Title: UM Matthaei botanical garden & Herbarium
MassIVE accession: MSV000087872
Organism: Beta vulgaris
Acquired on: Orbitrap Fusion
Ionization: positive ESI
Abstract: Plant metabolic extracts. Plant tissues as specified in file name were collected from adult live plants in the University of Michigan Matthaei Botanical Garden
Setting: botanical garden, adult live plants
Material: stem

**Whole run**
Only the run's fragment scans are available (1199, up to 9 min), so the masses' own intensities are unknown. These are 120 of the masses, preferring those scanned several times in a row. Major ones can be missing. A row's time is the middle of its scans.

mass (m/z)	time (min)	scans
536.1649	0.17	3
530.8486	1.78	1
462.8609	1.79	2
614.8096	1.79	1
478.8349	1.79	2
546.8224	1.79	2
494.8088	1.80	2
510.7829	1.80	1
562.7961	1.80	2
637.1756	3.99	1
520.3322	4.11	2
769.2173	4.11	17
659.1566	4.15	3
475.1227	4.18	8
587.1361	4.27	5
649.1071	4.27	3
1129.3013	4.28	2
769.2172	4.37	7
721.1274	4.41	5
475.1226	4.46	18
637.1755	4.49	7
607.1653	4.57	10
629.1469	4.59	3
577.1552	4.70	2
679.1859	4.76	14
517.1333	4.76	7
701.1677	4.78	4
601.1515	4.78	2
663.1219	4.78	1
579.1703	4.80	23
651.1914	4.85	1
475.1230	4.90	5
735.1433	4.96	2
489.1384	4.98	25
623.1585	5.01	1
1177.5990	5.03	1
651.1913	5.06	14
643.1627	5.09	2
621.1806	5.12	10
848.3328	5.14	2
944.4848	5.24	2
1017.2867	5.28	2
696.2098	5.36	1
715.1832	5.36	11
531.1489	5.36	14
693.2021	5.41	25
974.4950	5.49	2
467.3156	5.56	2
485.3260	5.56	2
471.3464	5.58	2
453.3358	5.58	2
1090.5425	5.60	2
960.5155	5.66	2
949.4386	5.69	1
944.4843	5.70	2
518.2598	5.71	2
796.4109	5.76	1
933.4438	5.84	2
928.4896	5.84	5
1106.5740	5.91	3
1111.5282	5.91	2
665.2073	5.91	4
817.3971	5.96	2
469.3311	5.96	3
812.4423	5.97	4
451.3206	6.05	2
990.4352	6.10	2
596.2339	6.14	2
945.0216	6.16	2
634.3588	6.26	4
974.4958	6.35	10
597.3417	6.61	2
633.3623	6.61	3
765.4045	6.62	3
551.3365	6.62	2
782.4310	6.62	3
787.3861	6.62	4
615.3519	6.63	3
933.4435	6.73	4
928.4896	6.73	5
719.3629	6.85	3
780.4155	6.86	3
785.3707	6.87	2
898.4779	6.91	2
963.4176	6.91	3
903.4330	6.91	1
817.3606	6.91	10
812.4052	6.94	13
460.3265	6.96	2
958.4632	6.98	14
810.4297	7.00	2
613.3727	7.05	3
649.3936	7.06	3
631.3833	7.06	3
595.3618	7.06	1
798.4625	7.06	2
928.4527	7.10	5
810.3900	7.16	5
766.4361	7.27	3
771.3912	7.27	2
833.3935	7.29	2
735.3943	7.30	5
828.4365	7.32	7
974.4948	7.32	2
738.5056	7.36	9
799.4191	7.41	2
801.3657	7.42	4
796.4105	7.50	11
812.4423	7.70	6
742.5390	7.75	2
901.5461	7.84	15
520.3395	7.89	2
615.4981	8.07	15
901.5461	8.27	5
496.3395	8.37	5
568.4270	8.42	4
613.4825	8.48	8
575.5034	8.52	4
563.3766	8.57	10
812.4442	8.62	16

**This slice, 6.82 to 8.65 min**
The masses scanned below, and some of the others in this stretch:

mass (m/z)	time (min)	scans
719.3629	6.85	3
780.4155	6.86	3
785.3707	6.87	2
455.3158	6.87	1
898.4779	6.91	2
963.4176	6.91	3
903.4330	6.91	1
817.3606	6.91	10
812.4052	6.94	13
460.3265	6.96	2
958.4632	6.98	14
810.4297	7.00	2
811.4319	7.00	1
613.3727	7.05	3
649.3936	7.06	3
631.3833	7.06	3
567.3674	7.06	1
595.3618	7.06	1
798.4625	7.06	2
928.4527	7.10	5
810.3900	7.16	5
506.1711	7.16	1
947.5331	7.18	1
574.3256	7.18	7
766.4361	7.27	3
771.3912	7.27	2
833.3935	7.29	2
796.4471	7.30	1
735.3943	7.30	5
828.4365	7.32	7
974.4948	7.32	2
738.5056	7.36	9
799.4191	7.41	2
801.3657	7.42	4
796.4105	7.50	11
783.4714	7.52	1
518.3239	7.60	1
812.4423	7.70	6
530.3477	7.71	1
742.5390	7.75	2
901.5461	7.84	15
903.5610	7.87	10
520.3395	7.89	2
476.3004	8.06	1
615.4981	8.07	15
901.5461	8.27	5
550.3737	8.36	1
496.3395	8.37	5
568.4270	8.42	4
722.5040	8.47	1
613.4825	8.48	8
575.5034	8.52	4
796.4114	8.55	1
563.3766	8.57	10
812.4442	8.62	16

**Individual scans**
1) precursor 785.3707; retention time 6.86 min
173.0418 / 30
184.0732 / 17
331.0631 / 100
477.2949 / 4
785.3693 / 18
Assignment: C40H58NaO14+; most likely C40H58O14 as [M+Na]+. No structure assigned. This ion alone may not settle the call.
Fragment ions:
  173.0418 = C5H10NaO5+
  331.0631 = C11H16NaO10+
  785.3693 = C40H58NaO14+ precursor

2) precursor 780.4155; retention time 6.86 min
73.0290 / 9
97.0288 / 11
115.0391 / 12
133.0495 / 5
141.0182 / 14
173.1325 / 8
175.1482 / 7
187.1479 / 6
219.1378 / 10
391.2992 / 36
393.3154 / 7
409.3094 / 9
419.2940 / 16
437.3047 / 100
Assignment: Comes out with scan 1, and together they fit one molecule, C40H58O14, as [M+Na]+ there and [M+NH4]+ here. So this ion is probably C40H62NO14+.
Fragment ions:
  73.0290 = C3H5O2+
  97.0288 = C5H5O2+
  115.0391 = C5H7O3+
  133.0495 = C5H9O4+
  141.0182 = C6H5O4+
  173.1325 = C13H17+
  175.1482 = C13H19+
  187.1479 = C14H19+
  219.1378 = C14H19O2+
  391.2992 = C28H39O+
  393.3154 = C28H41O+
  409.3094 = C28H41O2+
  419.2940 = C29H39O2+
  437.3047 = C29H41O3+

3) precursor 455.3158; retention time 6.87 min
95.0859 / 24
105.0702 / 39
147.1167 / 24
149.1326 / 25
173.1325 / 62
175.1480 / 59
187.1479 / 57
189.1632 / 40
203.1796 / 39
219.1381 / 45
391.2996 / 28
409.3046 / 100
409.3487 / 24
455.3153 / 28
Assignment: The ion is C29H43O4+.
Fragment ions:
  95.0859 = C7H11+
  105.0702 = C8H9+
  147.1167 = C11H15+
  149.1326 = C11H17+
  173.1325 = C13H17+
  175.1480 = C13H19+
  187.1479 = C14H19+
  189.1632 = C14H21+
  203.1796 = C15H23+
  219.1381 = C14H19O2+
  391.2996 = C28H39O+
  455.3153 = C29H43O4+ precursor

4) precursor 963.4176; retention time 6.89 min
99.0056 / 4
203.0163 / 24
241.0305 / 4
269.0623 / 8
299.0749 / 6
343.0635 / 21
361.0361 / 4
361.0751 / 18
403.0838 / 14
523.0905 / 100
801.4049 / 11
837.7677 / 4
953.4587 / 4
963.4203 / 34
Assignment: C46H68NaO20+; most likely C46H68O20 as [M+Na]+. No structure assigned.

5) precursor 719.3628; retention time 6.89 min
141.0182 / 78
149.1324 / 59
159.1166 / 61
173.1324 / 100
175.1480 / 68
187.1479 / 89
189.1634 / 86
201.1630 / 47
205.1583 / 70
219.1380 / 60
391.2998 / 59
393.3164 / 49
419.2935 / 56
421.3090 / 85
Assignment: Ranked ion formulas (unconfirmed): C38H55O13+, score 0.67. Top candidate: [M+H]+ of C38H54O13. Assuming C38H55O13+: assigned ions: 421.3090 C29H41O2+, 419.2935 C29H39O2+, 393.3164 C28H41O+, 391.2998 C28H39O+, 219.1380 C14H19O2+, 205.1583 C14H21O+, 201.1630 C15H21+, 189.1634 C14H21+, 187.1479 C14H19+, 175.1480 C13H19+, 173.1324 C13H17+, 159.1166 C12H15+, 149.1324 C11H17+, 141.0182 C6H5O4+.

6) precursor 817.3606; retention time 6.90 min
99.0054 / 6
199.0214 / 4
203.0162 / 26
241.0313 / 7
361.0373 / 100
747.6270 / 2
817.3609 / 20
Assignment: Tentative composition C40H58NaO16+.
Fragment ions:
  99.0054 = C2H4NaO3+
  203.0162 = C5H8NaO7+
  241.0313 = C8H10NaO7+
  361.0373 = C11H14NaO12+
  817.3609 = C40H58NaO16+ precursor

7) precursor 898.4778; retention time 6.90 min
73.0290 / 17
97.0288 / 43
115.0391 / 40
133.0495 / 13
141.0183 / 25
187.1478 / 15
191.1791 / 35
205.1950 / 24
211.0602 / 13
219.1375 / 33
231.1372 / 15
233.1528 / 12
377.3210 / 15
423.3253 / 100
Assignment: C45H72NO17+; most likely C45H68O17 as [M+NH4]+. No structure assigned.
Fragment ions:
  73.0290 = C3H5O2+
  97.0288 = C5H5O2+
  115.0391 = C5H7O3+
  133.0495 = C5H9O4+
  141.0183 = C6H5O4+
  187.1478 = C14H19+
  191.1791 = C14H23+
  205.1950 = C15H25+
  211.0602 = C10H11O5+
  219.1375 = C14H19O2+
  231.1372 = C15H19O2+
  233.1528 = C15H21O2+
  377.3210 = C28H41+
  423.3253 = C29H43O2+

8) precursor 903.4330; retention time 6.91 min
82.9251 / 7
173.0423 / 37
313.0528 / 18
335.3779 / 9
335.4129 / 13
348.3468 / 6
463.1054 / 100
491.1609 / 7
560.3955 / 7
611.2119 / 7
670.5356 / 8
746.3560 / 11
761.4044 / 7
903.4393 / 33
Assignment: Appears at about the same time as scan 7, and together they fit one molecule, C45H68O17, as [M+NH4]+ there and [M+Na]+ here. The ion is then C45H68NaO17+.
Fragment ions:
  173.0423 = C5H10NaO5+
  313.0528 = C11H14NaO9+
  463.1054 = C16H24NaO14+
  611.2119 = C30H36NaO12+
  903.4393 = C45H68NaO17+ precursor

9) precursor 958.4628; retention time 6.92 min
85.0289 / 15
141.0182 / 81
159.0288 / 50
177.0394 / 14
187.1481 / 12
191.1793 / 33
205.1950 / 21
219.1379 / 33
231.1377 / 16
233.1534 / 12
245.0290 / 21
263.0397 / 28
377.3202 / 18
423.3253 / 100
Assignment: Appears at about the same time as scan 4, and together they fit one molecule, C46H68O20, as [M+Na]+ there and [M+NH4]+ here. So this ion is probably C46H72NO20+.
Candidates for C46H68O20 [M+NH4]+, with the chance of each:
  29% Betavulgaroside VIII, C=C1CCC2(C(=O)OC3OC(CO)C(O)C(O)C3O)CCC3(C)C(=CCC4C5(C)CCC(OC6OC(C(=O)O)C(O)C(OC(OCC(=O)O)C(O)C(=O)O)C6O)C(C)(C)C5CCC43C)C2C1
  71% other
Fragment ions:
  85.0289 = C4H5O2+
  141.0182 = C6H5O4+
  159.0288 = C6H7O5+
  177.0394 = C6H9O6+
  187.1481 = C14H19+
  191.1793 = C14H23+
  205.1950 = C15H25+
  219.1379 = C14H19O2+
  231.1377 = C15H19O2+
  233.1534 = C15H21O2+
  245.0290 = C9H9O8+
  263.0397 = C9H11O9+
  377.3202 = C28H41+
  423.3253 = C29H43O2+

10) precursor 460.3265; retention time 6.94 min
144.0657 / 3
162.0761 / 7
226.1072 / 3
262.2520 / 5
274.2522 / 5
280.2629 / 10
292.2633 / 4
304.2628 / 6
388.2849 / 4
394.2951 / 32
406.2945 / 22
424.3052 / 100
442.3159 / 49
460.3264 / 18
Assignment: The ion is C24H46NO7+.
Fragment ions:
  162.0761 = C6H12NO4+
  262.2520 = C18H32N+
  280.2629 = C18H34NO+
  394.2951 = C23H40NO4+
  406.2945 = C24H40NO4+
  424.3052 = C24H42NO5+
  442.3159 = C24H44NO6+
  460.3264 = C24H46NO7+ precursor

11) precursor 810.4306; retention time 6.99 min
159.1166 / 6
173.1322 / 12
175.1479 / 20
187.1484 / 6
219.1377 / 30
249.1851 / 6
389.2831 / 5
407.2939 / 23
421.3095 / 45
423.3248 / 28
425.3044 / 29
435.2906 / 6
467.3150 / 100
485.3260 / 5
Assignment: Tentative composition C42H65O15+. What was isolated is the M+1 isotope of that ion.

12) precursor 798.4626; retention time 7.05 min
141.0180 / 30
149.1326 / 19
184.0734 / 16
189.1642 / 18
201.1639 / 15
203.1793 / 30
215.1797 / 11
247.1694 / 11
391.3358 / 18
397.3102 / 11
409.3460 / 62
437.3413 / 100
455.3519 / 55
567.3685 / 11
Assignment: C41H68NO14+; most likely C41H64O14 as [M+NH4]+. No structure assigned.
Fragment ions:
  141.0180 = C6H5O4+
  149.1326 = C11H17+
  189.1642 = C14H21+
  201.1639 = C15H21+
  203.1793 = C15H23+
  215.1797 = C16H23+
  247.1694 = C16H23O2+
  391.3358 = C29H43+
  397.3102 = C27H41O2+
  409.3460 = C29H45O+
  437.3413 = C30H45O2+
  455.3519 = C30H47O3+

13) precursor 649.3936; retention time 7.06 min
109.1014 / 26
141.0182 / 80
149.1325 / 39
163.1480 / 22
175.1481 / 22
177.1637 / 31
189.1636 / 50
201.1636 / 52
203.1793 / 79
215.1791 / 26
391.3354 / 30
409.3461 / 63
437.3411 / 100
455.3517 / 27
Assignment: [M+H]+ of C36H56O10: CC1(C)CCC2(C(=O)O)CCC3(C)C(=CCC4C5(C)CCC(OC6OC(C(=O)O)C(O)C(O)C6O)C(C)(CO)C5CCC43C)C2C1, or an isomer much like it. Class: Prenol lipids.
Candidates for C36H56O10 [M+H]+, with the chance of each:
  48% CC1(C)CCC2(C(=O)O)CCC3(C)C(=CCC4C5(C)CCC(OC6OC(C(=O)O)C(O)C(O)C6O)C(C)(CO)C5CCC43C)C2C1
  52% other
Fragment ions:
  109.1014 = C8H13+
  141.0182 = C6H5O4+
  149.1325 = C11H17+
  163.1480 = C12H19+
  175.1481 = C13H19+
  177.1637 = C13H21+
  189.1636 = C14H21+
  201.1636 = C15H21+
  203.1793 = C15H23+
  215.1791 = C16H23+
  391.3354 = C29H43+
  409.3461 = C29H45O+
  437.3411 = C30H45O2+
  455.3517 = C30H47O3+

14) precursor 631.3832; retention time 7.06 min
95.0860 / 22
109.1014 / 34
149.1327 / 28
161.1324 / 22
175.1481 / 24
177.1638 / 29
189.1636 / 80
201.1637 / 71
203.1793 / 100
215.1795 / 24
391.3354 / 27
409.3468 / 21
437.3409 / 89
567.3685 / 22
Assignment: Elutes with scan 13, and the two masses fit one molecule, C36H56O10, as [M+H]+ there and [M+H-H2O]+ here. Tentatively CC1(C)CCC2(C(=O)O)CCC3(C)C(=CCC4C5(C)CCC(OC6OC(C(=O)O)C(O)C(O)C6O)C(C)(CO)C5CCC43C)C2C1 or a related isomer (C36H56O10, [M+H-H2O]+).
Candidates for C36H56O10 [M+H-H2O]+, with the chance of each:
  27% CC1(C)CCC2(C(=O)O)CCC3(C)C(=CCC4C5(C)CCC(OC6OC(C(=O)O)C(O)C(O)C6O)C(C)(CO)C5CCC43C)C2C1
  73% other
Fragment ions:
  95.0860 = C7H11+
  109.1014 = C8H13+
  149.1327 = C11H17+
  161.1324 = C12H17+
  175.1481 = C13H19+
  177.1638 = C13H21+
  189.1636 = C14H21+
  201.1637 = C15H21+
  203.1793 = C15H23+
  215.1795 = C16H23+
  391.3354 = C29H43+
  409.3468 = C29H45O+
  437.3409 = C30H45O2+
  567.3685 = C35H51O6+

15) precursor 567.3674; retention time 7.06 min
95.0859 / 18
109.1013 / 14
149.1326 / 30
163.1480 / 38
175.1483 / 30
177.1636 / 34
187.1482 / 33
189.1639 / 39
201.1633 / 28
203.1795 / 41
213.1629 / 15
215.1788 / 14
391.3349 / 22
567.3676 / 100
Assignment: The ion is C35H51O6+.
Fragment ions:
  95.0859 = C7H11+
  109.1013 = C8H13+
  149.1326 = C11H17+
  163.1480 = C12H19+
  175.1483 = C13H19+
  177.1636 = C13H21+
  187.1482 = C14H19+
  189.1639 = C14H21+
  201.1633 = C15H21+
  203.1795 = C15H23+
  213.1629 = C16H21+
  215.1788 = C16H23+
  391.3349 = C29H43+
  567.3676 = C35H51O6+ precursor

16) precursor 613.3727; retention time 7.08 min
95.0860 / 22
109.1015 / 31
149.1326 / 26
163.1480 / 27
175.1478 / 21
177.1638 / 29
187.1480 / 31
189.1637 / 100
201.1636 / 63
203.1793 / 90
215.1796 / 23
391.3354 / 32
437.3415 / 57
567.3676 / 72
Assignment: Elutes with scan 13, and together they fit one molecule, C36H56O10, as [M+H]+ there and [M+H-2H2O]+ here. Tentatively CC1(C)CCC2(C(=O)O)CCC3(C)C(=CCC4C5(C)CCC(OC6OC(C(=O)O)C(O)C(O)C6O)C(C)(CO)C5CCC43C)C2C1 or a related isomer (C36H56O10, [M+H-2H2O]+).
Fragment ions:
  95.0860 = C7H11+
  109.1015 = C8H13+
  149.1326 = C11H17+
  163.1480 = C12H19+
  175.1478 = C13H19+
  177.1638 = C13H21+
  187.1480 = C14H19+
  189.1637 = C14H21+
  201.1636 = C15H21+
  203.1793 = C15H23+
  215.1796 = C16H23+
  391.3354 = C29H43+
  437.3415 = C30H45O2+
  567.3676 = C35H51O6+

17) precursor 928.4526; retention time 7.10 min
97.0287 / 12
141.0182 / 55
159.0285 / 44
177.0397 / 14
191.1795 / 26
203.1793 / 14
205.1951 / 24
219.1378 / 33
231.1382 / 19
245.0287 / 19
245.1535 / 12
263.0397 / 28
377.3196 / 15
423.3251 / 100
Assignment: By mass alone: 97.0287 C5H5O2+.

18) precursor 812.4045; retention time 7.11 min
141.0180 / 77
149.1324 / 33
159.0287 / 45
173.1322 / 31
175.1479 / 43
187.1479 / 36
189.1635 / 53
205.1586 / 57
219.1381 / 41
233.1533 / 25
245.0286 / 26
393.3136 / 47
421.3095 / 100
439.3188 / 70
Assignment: C40H62NO16+; most likely C40H58O16 as [M+NH4]+. No structure assigned.
Fragment ions:
  141.0180 = C6H5O4+
  149.1324 = C11H17+
  159.0287 = C6H7O5+
  173.1322 = C13H17+
  175.1479 = C13H19+
  187.1479 = C14H19+
  189.1635 = C14H21+
  205.1586 = C14H21O+
  219.1381 = C14H19O2+
  233.1533 = C15H21O2+
  245.0286 = C9H9O8+
  393.3136 = C28H41O+
  421.3095 = C29H41O2+
  439.3188 = C29H43O3+

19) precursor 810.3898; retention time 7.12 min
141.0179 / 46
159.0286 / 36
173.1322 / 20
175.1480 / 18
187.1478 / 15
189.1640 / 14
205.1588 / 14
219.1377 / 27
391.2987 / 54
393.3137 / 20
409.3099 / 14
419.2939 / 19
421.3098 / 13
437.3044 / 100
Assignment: C40H60NO16+; most likely C40H56O16 as [M+NH4]+. No structure assigned.
Fragment ions:
  141.0179 = C6H5O4+
  159.0286 = C6H7O5+
  173.1322 = C13H17+
  175.1480 = C13H19+
  187.1478 = C14H19+
  189.1640 = C14H21+
  205.1588 = C14H21O+
  219.1377 = C14H19O2+
  391.2987 = C28H39O+
  393.3137 = C28H41O+
  409.3099 = C28H41O2+
  419.2939 = C29H39O2+
  421.3098 = C29H41O2+
  437.3044 = C29H41O3+

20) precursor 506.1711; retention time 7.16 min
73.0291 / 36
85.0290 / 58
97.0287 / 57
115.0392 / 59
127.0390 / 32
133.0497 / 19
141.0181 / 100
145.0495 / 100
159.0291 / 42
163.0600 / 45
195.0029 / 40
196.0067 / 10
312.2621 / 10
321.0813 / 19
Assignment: C17H32NO16+; most likely C17H28O16 as [M+NH4]+. No structure assigned.
Fragment ions:
  73.0291 = C3H5O2+
  85.0290 = C4H5O2+
  97.0287 = C5H5O2+
  115.0392 = C5H7O3+
  127.0390 = C6H7O3+
  133.0497 = C5H9O4+
  141.0181 = C6H5O4+
  145.0495 = C6H9O4+
  159.0291 = C6H7O5+
  163.0600 = C6H11O5+

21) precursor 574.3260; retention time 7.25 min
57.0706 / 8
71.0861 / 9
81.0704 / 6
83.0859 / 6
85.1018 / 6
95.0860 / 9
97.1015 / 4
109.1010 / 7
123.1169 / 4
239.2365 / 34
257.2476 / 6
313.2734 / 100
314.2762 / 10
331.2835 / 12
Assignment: A weak lead: SQMG 16:0, C25H48O11S, [M+NH4]+.
Fragment ions:
  57.0706 = C4H9+
  71.0861 = C5H11+
  81.0704 = C6H9+
  83.0859 = C6H11+
  85.1018 = C6H13+
  95.0860 = C7H11+
  109.1010 = C8H13+
  123.1169 = C9H15+
  239.2365 = C16H31O+
  257.2476 = C16H33O2+
  313.2734 = C19H37O3+
  331.2835 = C19H39O4+

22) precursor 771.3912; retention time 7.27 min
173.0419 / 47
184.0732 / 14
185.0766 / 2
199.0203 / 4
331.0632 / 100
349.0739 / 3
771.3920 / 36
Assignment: C40H60NaO13+; most likely C40H60O13 as [M+Na]+. No structure assigned.
Candidates for C40H60O13 [M+Na]+, with the chance of each:
  10% C=C1CCC2(C(=O)O)CCC3(C)C(=CCC4C5(C)CCC(OC6OC(C(=O)O)C(O)C(OC7OCC(O)C(O)C7O)C6O)C(C)(C)C5CCC43C)C2C1
  8% Pfaffoside A, CC12CCC3(C(=O)O)C(C1)C1=CCC4C5(C)CCC(OC6OC(C(=O)O)C(O)C(O)C6OC6OCC(O)C(O)C6O)C(C)(C)C5CCC4(C)C1(C)CC23
  82% other
Fragment ions:
  173.0419 = C5H10NaO5+
  331.0632 = C11H16NaO10+
  771.3920 = C40H60NaO13+ precursor

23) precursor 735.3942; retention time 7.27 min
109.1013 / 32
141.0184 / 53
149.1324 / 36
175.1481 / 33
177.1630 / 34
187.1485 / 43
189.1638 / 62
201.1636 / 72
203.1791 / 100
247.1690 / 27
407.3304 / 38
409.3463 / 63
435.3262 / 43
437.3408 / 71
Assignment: C39H59O13+; most likely C39H58O13 as [M+H]+. No structure assigned.
Fragment ions:
  109.1013 = C8H13+
  141.0184 = C6H5O4+
  149.1324 = C11H17+
  175.1481 = C13H19+
  177.1630 = C13H21+
  187.1485 = C14H19+
  189.1638 = C14H21+
  201.1636 = C15H21+
  203.1791 = C15H23+
  247.1690 = C16H23O2+
  407.3304 = C29H43O+
  409.3463 = C29H45O+
  435.3262 = C30H43O2+
  437.3408 = C30H45O2+

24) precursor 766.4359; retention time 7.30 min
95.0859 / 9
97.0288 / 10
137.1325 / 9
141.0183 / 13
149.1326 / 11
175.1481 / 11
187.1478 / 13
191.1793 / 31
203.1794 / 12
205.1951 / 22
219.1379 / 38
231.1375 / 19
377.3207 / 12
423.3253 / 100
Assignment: Appears at about the same time as scan 22, and the two masses fit one molecule, C40H60O13, as [M+Na]+ there and [M+NH4]+ here. Tentatively Pfaffoside A, CC12CCC3(C(=O)O)C(C1)C1=CCC4C5(C)CCC(OC6OC(C(=O)O)C(O)C(O)C6OC6OCC(O)C(O)C6O)C(C)(C)C5CCC4(C)C1(C)CC23 or a related isomer (C40H60O13, [M+NH4]+).
Fragment ions:
  95.0859 = C7H11+
  97.0288 = C5H5O2+
  137.1325 = C10H17+
  141.0183 = C6H5O4+
  149.1326 = C11H17+
  175.1481 = C13H19+
  187.1478 = C14H19+
  191.1793 = C14H23+
  203.1794 = C15H23+
  205.1951 = C15H25+
  219.1379 = C14H19O2+
  231.1375 = C15H19O2+
  377.3207 = C28H41+
  423.3253 = C29H43O2+

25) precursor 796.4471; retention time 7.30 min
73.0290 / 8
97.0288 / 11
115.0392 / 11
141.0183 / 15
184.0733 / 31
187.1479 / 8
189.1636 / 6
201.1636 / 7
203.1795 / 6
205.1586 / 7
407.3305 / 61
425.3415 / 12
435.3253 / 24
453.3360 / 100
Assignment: By mass alone: 115.0392 C5H7O3+, 97.0288 C5H5O2+, 73.0290 C3H5O2+.

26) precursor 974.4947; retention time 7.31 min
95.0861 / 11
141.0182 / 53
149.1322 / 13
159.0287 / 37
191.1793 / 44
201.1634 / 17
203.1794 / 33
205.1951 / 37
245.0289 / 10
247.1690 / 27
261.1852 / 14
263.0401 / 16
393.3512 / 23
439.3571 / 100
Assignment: [M+NH4]+ of C47H72O20: Betavulgaroside III, CC1(C)CCC2(C(=O)OC3OC(CO)C(O)C(O)C3O)CCC3(C)C(=CCC4C5(C)CCC(OC6OC(C(=O)O)C(O)C(OC(OCC(=O)O)C(O)C(=O)O)C6O)C(C)(C)C5CCC43C)C2C1, or an isomer much like it.
Candidates for C47H72O20 [M+NH4]+, with the chance of each:
  10% Betavulgaroside III, CC1(C)CCC2(C(=O)OC3OC(CO)C(O)C(O)C3O)CCC3(C)C(=CCC4C5(C)CCC(OC6OC(C(=O)O)C(O)C(OC(OCC(=O)O)C(O)C(=O)O)C6O)C(C)(C)C5CCC43C)C2C1
  90% other
Fragment ions:
  95.0861 = C7H11+
  141.0182 = C6H5O4+
  149.1322 = C11H17+
  159.0287 = C6H7O5+
  191.1793 = C14H23+
  201.1634 = C15H21+
  203.1794 = C15H23+
  205.1951 = C15H25+
  245.0289 = C9H9O8+
  247.1690 = C16H23O2+
  261.1852 = C17H25O2+
  263.0401 = C9H11O9+
  393.3512 = C29H45+
  439.3571 = C30H47O2+

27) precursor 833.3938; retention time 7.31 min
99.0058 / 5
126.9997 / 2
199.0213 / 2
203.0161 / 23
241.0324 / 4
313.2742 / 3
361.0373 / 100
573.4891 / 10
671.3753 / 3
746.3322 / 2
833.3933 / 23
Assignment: C41H62NaO16+; most likely C41H62O16 as [M+Na]+. No structure assigned. Class: Prenol lipids.
Candidates for C41H62O16 [M+Na]+, with the chance of each:
  45% Betavulgaroside VII, CC1(C)CCC2(C(=O)O)CCC3(C)C(=CCC4C5(C)CCC(OC6OC(C(=O)O)C(O)C(OC(OCC(=O)O)C(O)C(=O)O)C6O)C(C)(CO)C5CCC43C)C2C1
  55% other
Fragment ions:
  99.0058 = C2H4NaO3+
  203.0161 = C5H8NaO7+
  361.0373 = C11H14NaO12+
  833.3933 = C41H62NaO16+ precursor

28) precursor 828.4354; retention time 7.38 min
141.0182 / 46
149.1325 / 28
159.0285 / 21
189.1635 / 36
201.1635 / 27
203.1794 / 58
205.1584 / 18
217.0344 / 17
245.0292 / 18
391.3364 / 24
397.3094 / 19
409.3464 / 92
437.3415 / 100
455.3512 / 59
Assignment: Elutes with scan 27, and together they fit one molecule, C41H62O16, as [M+Na]+ there and [M+NH4]+ here. Tentatively Betavulgaroside VII, CC1(C)CCC2(C(=O)O)CCC3(C)C(=CCC4C5(C)CCC(OC6OC(C(=O)O)C(O)C(OC(OCC(=O)O)C(O)C(=O)O)C6O)C(C)(CO)C5CCC43C)C2C1 or a related isomer (C41H62O16, [M+NH4]+).
Candidates for C41H62O16 [M+NH4]+, with the chance of each:
  23% Betavulgaroside VII, CC1(C)CCC2(C(=O)O)CCC3(C)C(=CCC4C5(C)CCC(OC6OC(C(=O)O)C(O)C(OC(OCC(=O)O)C(O)C(=O)O)C6O)C(C)(CO)C5CCC43C)C2C1
  77% other
Fragment ions:
  141.0182 = C6H5O4+
  149.1325 = C11H17+
  159.0285 = C6H7O5+
  189.1635 = C14H21+
  201.1635 = C15H21+
  203.1794 = C15H23+
  205.1584 = C14H21O+
  217.0344 = C8H9O7+
  245.0292 = C9H9O8+
  391.3364 = C29H43+
  397.3094 = C27H41O2+
  409.3464 = C29H45O+
  437.3415 = C30H45O2+
  455.3512 = C30H47O3+

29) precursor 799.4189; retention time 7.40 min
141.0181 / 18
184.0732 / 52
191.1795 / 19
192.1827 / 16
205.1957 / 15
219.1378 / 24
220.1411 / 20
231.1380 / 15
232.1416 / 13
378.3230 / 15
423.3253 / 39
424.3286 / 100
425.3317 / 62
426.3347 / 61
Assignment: No annotation.

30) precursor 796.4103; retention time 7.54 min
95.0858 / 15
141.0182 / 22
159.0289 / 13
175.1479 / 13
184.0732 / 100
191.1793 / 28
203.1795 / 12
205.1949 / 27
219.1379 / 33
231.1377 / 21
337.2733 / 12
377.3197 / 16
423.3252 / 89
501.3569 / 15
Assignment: By mass alone: 95.0858 C7H11+.

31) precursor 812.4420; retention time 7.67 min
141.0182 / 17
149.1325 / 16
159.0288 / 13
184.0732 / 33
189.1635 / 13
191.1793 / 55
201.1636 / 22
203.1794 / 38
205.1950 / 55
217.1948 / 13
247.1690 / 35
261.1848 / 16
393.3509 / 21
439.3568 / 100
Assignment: By mass alone: 149.1325 C11H17+.

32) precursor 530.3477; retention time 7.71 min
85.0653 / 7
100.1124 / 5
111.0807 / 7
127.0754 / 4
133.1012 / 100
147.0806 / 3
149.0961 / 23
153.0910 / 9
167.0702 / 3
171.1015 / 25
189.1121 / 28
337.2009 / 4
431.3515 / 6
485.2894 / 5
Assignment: C31H48NO6+; most likely C31H44O6 as [M+NH4]+. No structure assigned.
Fragment ions:
  85.0653 = C5H9O+
  111.0807 = C7H11O+
  133.1012 = C10H13+
  149.0961 = C10H13O+
  153.0910 = C9H13O2+
  171.1015 = C9H15O3+
  189.1121 = C9H17O4+
  337.2009 = C19H29O5+
  431.3515 = C28H47O3+
  485.2894 = C29H41O6+

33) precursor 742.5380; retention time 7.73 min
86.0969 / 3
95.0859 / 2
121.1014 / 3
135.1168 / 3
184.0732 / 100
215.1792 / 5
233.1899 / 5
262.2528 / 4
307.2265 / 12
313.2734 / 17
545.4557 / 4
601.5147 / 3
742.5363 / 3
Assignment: The ion is C41H77NO8P+. Class: Glycerophospholipids.
Fragment ions:
  184.0732 = C5H15NO4P+
  215.1792 = C16H23+
  233.1899 = C16H25O+
  262.2528 = C18H32N+
  307.2265 = C19H31O3+
  313.2734 = C19H37O3+
  545.4557 = C35H61O4+
  742.5363 = C41H77NO8P+ precursor

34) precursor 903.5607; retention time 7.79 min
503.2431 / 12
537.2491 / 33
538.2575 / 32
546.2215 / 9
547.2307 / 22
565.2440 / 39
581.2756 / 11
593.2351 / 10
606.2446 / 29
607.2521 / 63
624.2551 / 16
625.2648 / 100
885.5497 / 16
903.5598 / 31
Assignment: Tentatively C=Cc1c(C)c2cc3nc(c4c5nc(cc6[nH]c(cc1[nH]2)c(C)c6CC)C(C)=C5C(=O)OC4(O)C(=O)OC)C(CCC(=O)OCC=C(C)CCCC(C)CCCC(C)CCCC(C)C)C3C or a related isomer (C55H74N4O7, [M+H]+).
Fragment ions:
  537.2491 = C32H33N4O4+
  546.2215 = C30H32N3O7+
  547.2307 = C30H33N3O7+•
  565.2440 = C33H33N4O5+
  581.2756 = C34H37N4O5+
  625.2648 = C35H37N4O7+
  885.5497 = C55H73N4O6+
  903.5598 = C55H75N4O7+ precursor

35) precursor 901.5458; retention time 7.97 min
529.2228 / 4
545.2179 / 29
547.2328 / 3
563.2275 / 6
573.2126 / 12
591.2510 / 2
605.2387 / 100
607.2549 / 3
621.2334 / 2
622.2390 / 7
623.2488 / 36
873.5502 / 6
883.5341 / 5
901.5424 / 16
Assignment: Tentative composition C55H73N4O7+.
Candidates for C55H72N4O7 [M+H]+, with the chance of each:
  43% C=Cc1c(C)c2cc3nc(c4c5[nH]c(cc6nc(cc1[nH]2)C(C=O)=C6CC)c(C)c5C(=O)C4(O)C(=O)OC)C(CCC(=O)OCC=C(C)CCCC(C)CCCC(C)CCCC(C)C)C3C
  57% other
Fragment ions:
  545.2179 = C33H29N4O4+
  563.2275 = C33H31N4O5+
  573.2126 = C34H29N4O5+
  605.2387 = C35H33N4O6+
  623.2488 = C35H35N4O7+
  873.5502 = C54H73N4O6+
  883.5341 = C55H71N4O6+
  901.5424 = C55H73N4O7+ precursor

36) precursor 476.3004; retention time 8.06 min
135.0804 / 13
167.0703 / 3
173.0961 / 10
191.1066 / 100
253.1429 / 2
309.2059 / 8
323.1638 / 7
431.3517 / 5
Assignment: Likely CCCCOCCOCC(O)COc1ccc(C(C)(C)c2ccc(OCC3CO3)cc2)cc1 (C27H38O6, [M+NH4]+). Class: Benzene and substituted derivatives.
Candidates for C27H38O6 [M+NH4]+, with the chance of each:
  78% CCCCOCCOCC(O)COc1ccc(C(C)(C)c2ccc(OCC3CO3)cc2)cc1
  22% other
Fragment ions:
  135.0804 = C9H11O+
  173.0961 = C12H13O+
  191.1066 = C12H15O2+
  309.2059 = C18H29O4+

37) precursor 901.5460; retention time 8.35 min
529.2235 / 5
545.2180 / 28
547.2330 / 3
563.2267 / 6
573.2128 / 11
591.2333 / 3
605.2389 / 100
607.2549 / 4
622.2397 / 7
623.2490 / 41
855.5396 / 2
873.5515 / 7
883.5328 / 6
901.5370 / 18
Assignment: Tentative composition C55H73N4O7+.
Candidates for C55H72N4O7 [M+H]+, with the chance of each:
  43% C=Cc1c(C)c2cc3nc(c4c5[nH]c(cc6nc(cc1[nH]2)C(C=O)=C6CC)c(C)c5C(=O)C4(O)C(=O)OC)C(CCC(=O)OCC=C(C)CCCC(C)CCCC(C)CCCC(C)C)C3C
  57% other
Fragment ions:
  545.2180 = C33H29N4O4+
  563.2267 = C33H31N4O5+
  573.2128 = C34H29N4O5+
  605.2389 = C35H33N4O6+
  623.2490 = C35H35N4O7+
  873.5515 = C54H73N4O6+

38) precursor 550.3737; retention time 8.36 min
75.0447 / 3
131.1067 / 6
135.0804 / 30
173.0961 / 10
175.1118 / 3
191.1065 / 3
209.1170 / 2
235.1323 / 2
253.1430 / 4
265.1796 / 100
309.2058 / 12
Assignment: [M+NH4]+ of C31H48O7; best candidate, uncertain: CCCCOCCOCC(O)COc1ccc(C(C)(C)c2ccc(OCC(O)COCCCC)cc2)cc1.
Candidates for C31H48O7 [M+NH4]+, with the chance of each:
  65% CCCCOCCOCC(O)COc1ccc(C(C)(C)c2ccc(OCC(O)COCCCC)cc2)cc1
  3% CC(C)COCCOCC(O)COc1ccc(C(C)(C)c2ccc(OCC(O)COCC(C)C)cc2)cc1 (in silico)
  32% other
Fragment ions:
  131.1067 = C7H15O2+
  135.0804 = C9H11O+
  173.0961 = C12H13O+
  265.1796 = C16H25O3+
  309.2058 = C18H29O4+

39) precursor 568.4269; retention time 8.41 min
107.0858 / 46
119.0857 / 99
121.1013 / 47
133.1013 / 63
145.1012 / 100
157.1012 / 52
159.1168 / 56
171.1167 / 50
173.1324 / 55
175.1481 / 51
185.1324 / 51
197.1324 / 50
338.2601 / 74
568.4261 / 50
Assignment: By mass alone: 173.1324 C13H17+, 171.1167 C13H15+, 159.1168 C12H15+, 157.1012 C12H13+, 145.1012 C11H13+, 133.1013 C10H13+, 121.1013 C9H13+, 119.0857 C9H11+, 107.0858 C8H11+. Ranked ion formulas (unconfirmed): C36H59NO2P+, score 0.10.

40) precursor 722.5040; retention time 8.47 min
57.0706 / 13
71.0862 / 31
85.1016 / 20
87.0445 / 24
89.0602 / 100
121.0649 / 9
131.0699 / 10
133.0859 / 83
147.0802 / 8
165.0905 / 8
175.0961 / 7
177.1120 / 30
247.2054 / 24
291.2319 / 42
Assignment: Tentatively CCCCCCCCCc1ccc(OCCOCCOCCOCCOCCOCCOCCOCCOCCOCCOCCO)cc1 or a related isomer (C37H68O12, [M+NH4]+). Class: Phenol ethers.
Candidates for C37H68O12 [M+NH4]+, with the chance of each:
  37% CCCCCCCCCc1ccc(OCCOCCOCCOCCOCCOCCOCCOCCOCCOCCOCCO)cc1
  11% CCCCCCC(C)(C)c1ccc(OCCOCCOCCOCCOCCOCCOCCOCCOCCOCCOCCO)cc1
  6% CCC(C)CCC(CC)c1ccc(OCCOCCOCCOCCOCCOCCOCCOCCOCCOCCOCCO)cc1
  46% other
Fragment ions:
  57.0706 = C4H9+
  71.0862 = C5H11+
  85.1016 = C6H13+
  87.0445 = C4H7O2+
  89.0602 = C4H9O2+
  121.0649 = C8H9O+
  131.0699 = C6H11O3+
  133.0859 = C6H13O3+
  147.0802 = C10H11O+
  165.0905 = C10H13O2+
  175.0961 = C8H15O4+
  177.1120 = C8H17O4+
  247.2054 = C17H27O+
  291.2319 = C19H31O2+

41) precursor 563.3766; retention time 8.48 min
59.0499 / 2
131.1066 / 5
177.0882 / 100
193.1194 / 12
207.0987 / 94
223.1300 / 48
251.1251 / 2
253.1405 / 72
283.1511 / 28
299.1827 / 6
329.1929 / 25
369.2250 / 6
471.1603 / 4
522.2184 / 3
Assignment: Ranked ion formulas (unconfirmed): C27H56NaO10+, score 0.19.

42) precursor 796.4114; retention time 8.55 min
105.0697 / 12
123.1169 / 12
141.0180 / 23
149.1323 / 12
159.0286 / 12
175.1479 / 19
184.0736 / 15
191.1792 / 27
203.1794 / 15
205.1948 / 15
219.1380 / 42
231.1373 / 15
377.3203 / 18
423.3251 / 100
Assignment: C40H62NO15+; most likely C40H58O15 as [M+NH4]+. No structure assigned.
Fragment ions:
  105.0697 = C8H9+
  123.1169 = C9H15+
  141.0180 = C6H5O4+
  149.1323 = C11H17+
  159.0286 = C6H7O5+
  175.1479 = C13H19+
  191.1792 = C14H23+
  203.1794 = C15H23+
  205.1948 = C15H25+
  219.1380 = C14H19O2+
  231.1373 = C15H19O2+
  377.3203 = C28H41+
  423.3251 = C29H43O2+

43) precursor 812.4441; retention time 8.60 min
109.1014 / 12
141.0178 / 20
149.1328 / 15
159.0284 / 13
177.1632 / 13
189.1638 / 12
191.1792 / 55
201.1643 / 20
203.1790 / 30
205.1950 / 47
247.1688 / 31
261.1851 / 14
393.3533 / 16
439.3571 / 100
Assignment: Tentatively Betavulgaroside IV, CC1(C)CCC2(C(=O)O)CCC3(C)C(=CCC4C5(C)CCC(OC6OC(C(=O)O)C(O)C(OC(OCC(=O)O)C(O)C(=O)O)C6O)C(C)(C)C5CCC43C)C2C1 or a related isomer (C41H62O15, [M+NH4]+).
Candidates for C41H62O15 [M+NH4]+, with the chance of each:
  39% Betavulgaroside IV, CC1(C)CCC2(C(=O)O)CCC3(C)C(=CCC4C5(C)CCC(OC6OC(C(=O)O)C(O)C(OC(OCC(=O)O)C(O)C(=O)O)C6O)C(C)(C)C5CCC43C)C2C1
  7% CC1C(OC2OC(C(=O)O)C(O)C(O)C2OC2OC(C(=O)O)C(O)C(O)C2O)CCC2(C)C1CCC1(C)C2CC=C2C3CC(C)(C(=O)O)CCC3(C)CCC21C
  54% other
Fragment ions:
  109.1014 = C8H13+
  141.0178 = C6H5O4+
  149.1328 = C11H17+
  159.0284 = C6H7O5+
  177.1632 = C13H21+
  189.1638 = C14H21+
  191.1792 = C14H23+
  201.1643 = C15H21+
  203.1790 = C15H23+
  205.1950 = C15H25+
  247.1688 = C16H23O2+
  261.1851 = C17H25O2+
  393.3533 = C29H45+
  439.3571 = C30H47O2+

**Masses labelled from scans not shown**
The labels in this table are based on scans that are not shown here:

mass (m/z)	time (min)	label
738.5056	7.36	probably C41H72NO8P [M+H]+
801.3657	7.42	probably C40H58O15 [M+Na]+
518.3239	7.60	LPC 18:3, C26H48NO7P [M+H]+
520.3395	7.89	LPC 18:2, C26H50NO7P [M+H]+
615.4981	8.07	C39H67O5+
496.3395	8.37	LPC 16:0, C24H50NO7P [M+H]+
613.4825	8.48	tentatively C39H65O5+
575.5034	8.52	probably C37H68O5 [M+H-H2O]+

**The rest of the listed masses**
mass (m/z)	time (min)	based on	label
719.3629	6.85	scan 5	unassigned
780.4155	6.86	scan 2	probably C40H58O14 [M+NH4]+
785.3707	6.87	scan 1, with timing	probably [M+Na]+ of the molecule that gives 780.4155 (C40H58O14)
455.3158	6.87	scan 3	C29H43O4+
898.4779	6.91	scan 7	probably C45H68O17 [M+NH4]+
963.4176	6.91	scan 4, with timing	probably [M+Na]+ of the molecule that gives 958.4632 (C46H68O20)
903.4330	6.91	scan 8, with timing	probably [M+Na]+ of the molecule that gives 898.4779 (C45H68O17)
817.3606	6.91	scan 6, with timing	probably [M+Na]+ of the molecule that gives 812.4052 (C40H58O16)
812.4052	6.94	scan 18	probably C40H58O16 [M+NH4]+
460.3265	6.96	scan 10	C24H46NO7+
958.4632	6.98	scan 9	probably C46H68O20 [M+NH4]+
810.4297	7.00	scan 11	perhaps an isotope peak of C42H65O15+
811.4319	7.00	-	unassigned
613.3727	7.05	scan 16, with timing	probably [M+H-2H2O]+ of the molecule that gives 649.3936 (C36H56O10)
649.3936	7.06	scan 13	CC1(C)CCC2(C(=O)O)CCC3(C)C(=CCC4C5(C)CCC(OC6OC(C(=O)O)C(O)C(O)C6O)C(C)(CO)C5CCC43C)C2C1 or an isomer, C36H56O10 [M+H]+
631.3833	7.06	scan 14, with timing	probably [M+H-H2O]+ of the molecule that gives 649.3936 (C36H56O10)
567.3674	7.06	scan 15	C35H51O6+
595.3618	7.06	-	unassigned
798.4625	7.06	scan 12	probably C41H64O14 [M+NH4]+
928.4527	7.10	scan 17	unassigned
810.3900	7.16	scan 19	probably C40H56O16 [M+NH4]+
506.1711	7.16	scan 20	probably C17H28O16 [M+NH4]+
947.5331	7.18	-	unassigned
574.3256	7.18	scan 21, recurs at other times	tentatively SQMG 16:0, C25H48O11S [M+NH4]+ (perhaps background, or a peak's tail)
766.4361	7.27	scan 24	tentatively Pfaffoside A or an isomer, C40H60O13 [M+NH4]+
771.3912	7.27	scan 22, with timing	probably [M+Na]+ of the molecule that gives 766.4361 (tentatively Pfaffoside A or an isomer)
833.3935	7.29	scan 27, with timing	probably [M+Na]+ of the molecule that gives 828.4365 (tentatively Betavulgaroside VII or an isomer)
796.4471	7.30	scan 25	unassigned
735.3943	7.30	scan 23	probably C39H58O13 [M+H]+
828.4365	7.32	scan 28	tentatively Betavulgaroside VII or an isomer, C41H62O16 [M+NH4]+
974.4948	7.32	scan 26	Betavulgaroside III or an isomer, C47H72O20 [M+NH4]+
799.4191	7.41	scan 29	unassigned
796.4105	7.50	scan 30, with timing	probably [M+NH4]+ of the molecule that gives 801.3657 (C40H58O15)
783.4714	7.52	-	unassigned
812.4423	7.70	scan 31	unassigned
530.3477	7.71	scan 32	probably C31H44O6 [M+NH4]+
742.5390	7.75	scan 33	C41H77NO8P+
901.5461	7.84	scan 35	tentatively C55H73N4O7+
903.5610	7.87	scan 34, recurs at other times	tentatively C=Cc1c(C)c2cc3nc(c4c5nc(cc6[nH]c(cc1[nH]2)c(C)c6CC)C(C)=C5C(=O)OC4(O)C(=O)OC)C(CCC(=O)OCC=C(C)CCCC(C)CCCC(C)CCCC(C)C)C3C or an isomer, C55H74N4O7 [M+H]+ (perhaps background, or a peak's tail)
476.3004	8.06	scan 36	likely CCCCOCCOCC(O)COc1ccc(C(C)(C)c2ccc(OCC3CO3)cc2)cc1, C27H38O6 [M+NH4]+, usually a lab contaminant
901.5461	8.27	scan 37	tentatively C55H73N4O7+
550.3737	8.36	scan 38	tentatively CCCCOCCOCC(O)COc1ccc(C(C)(C)c2ccc(OCC(O)COCCCC)cc2)cc1, C31H48O7 [M+NH4]+, usually a lab contaminant
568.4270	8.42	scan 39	unassigned
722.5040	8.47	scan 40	tentatively CCCCCCCCCc1ccc(OCCOCCOCCOCCOCCOCCOCCOCCOCCOCCOCCO)cc1 or an isomer, C37H68O12 [M+NH4]+, usually a lab contaminant
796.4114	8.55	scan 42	probably C40H58O15 [M+NH4]+
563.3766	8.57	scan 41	unassigned
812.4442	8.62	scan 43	tentatively Betavulgaroside IV or an isomer, C41H62O15 [M+NH4]+

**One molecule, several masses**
- At 6.86 min, 2 masses probably come from one molecule, C40H58O14: 780.4155 [M+NH4]+ and 785.3707 [M+Na]+.
- At 6.91 min, 2 masses probably come from one molecule, C45H68O17: 898.4779 [M+NH4]+ and 903.4330 [M+Na]+.
- At 6.94 min, 2 masses probably come from one molecule, C40H58O16: 812.4052 [M+NH4]+ and 817.3606 [M+Na]+.
- At 6.98 min, 2 masses probably come from one molecule, C46H68O20: 958.4632 [M+NH4]+ and 963.4176 [M+Na]+.
- At 7.06 min, 3 masses probably come from one molecule, CC1(C)CCC2(C(=O)O)CCC3(C)C(=CCC4C5(C)CCC(OC6OC(C(=O)O)C(O)C(O)C6O)C(C)(CO)C5CCC43C)C2C1 or an isomer (C36H56O10): 649.3936 [M+H]+, 631.3833 [M+H-H2O]+ and 613.3727 [M+H-2H2O]+.
- At 7.27 min, 2 masses probably come from one molecule, tentatively Pfaffoside A or an isomer (C40H60O13): 766.4361 [M+NH4]+ and 771.3912 [M+Na]+.
- At 7.32 min, 2 masses probably come from one molecule, tentatively Betavulgaroside VII or an isomer (C41H62O16): 828.4365 [M+NH4]+ and 833.3935 [M+Na]+.
- At 7.42 min, 2 masses probably come from one molecule, C40H58O15: 801.3657 [M+Na]+ and 796.4105 [M+NH4]+.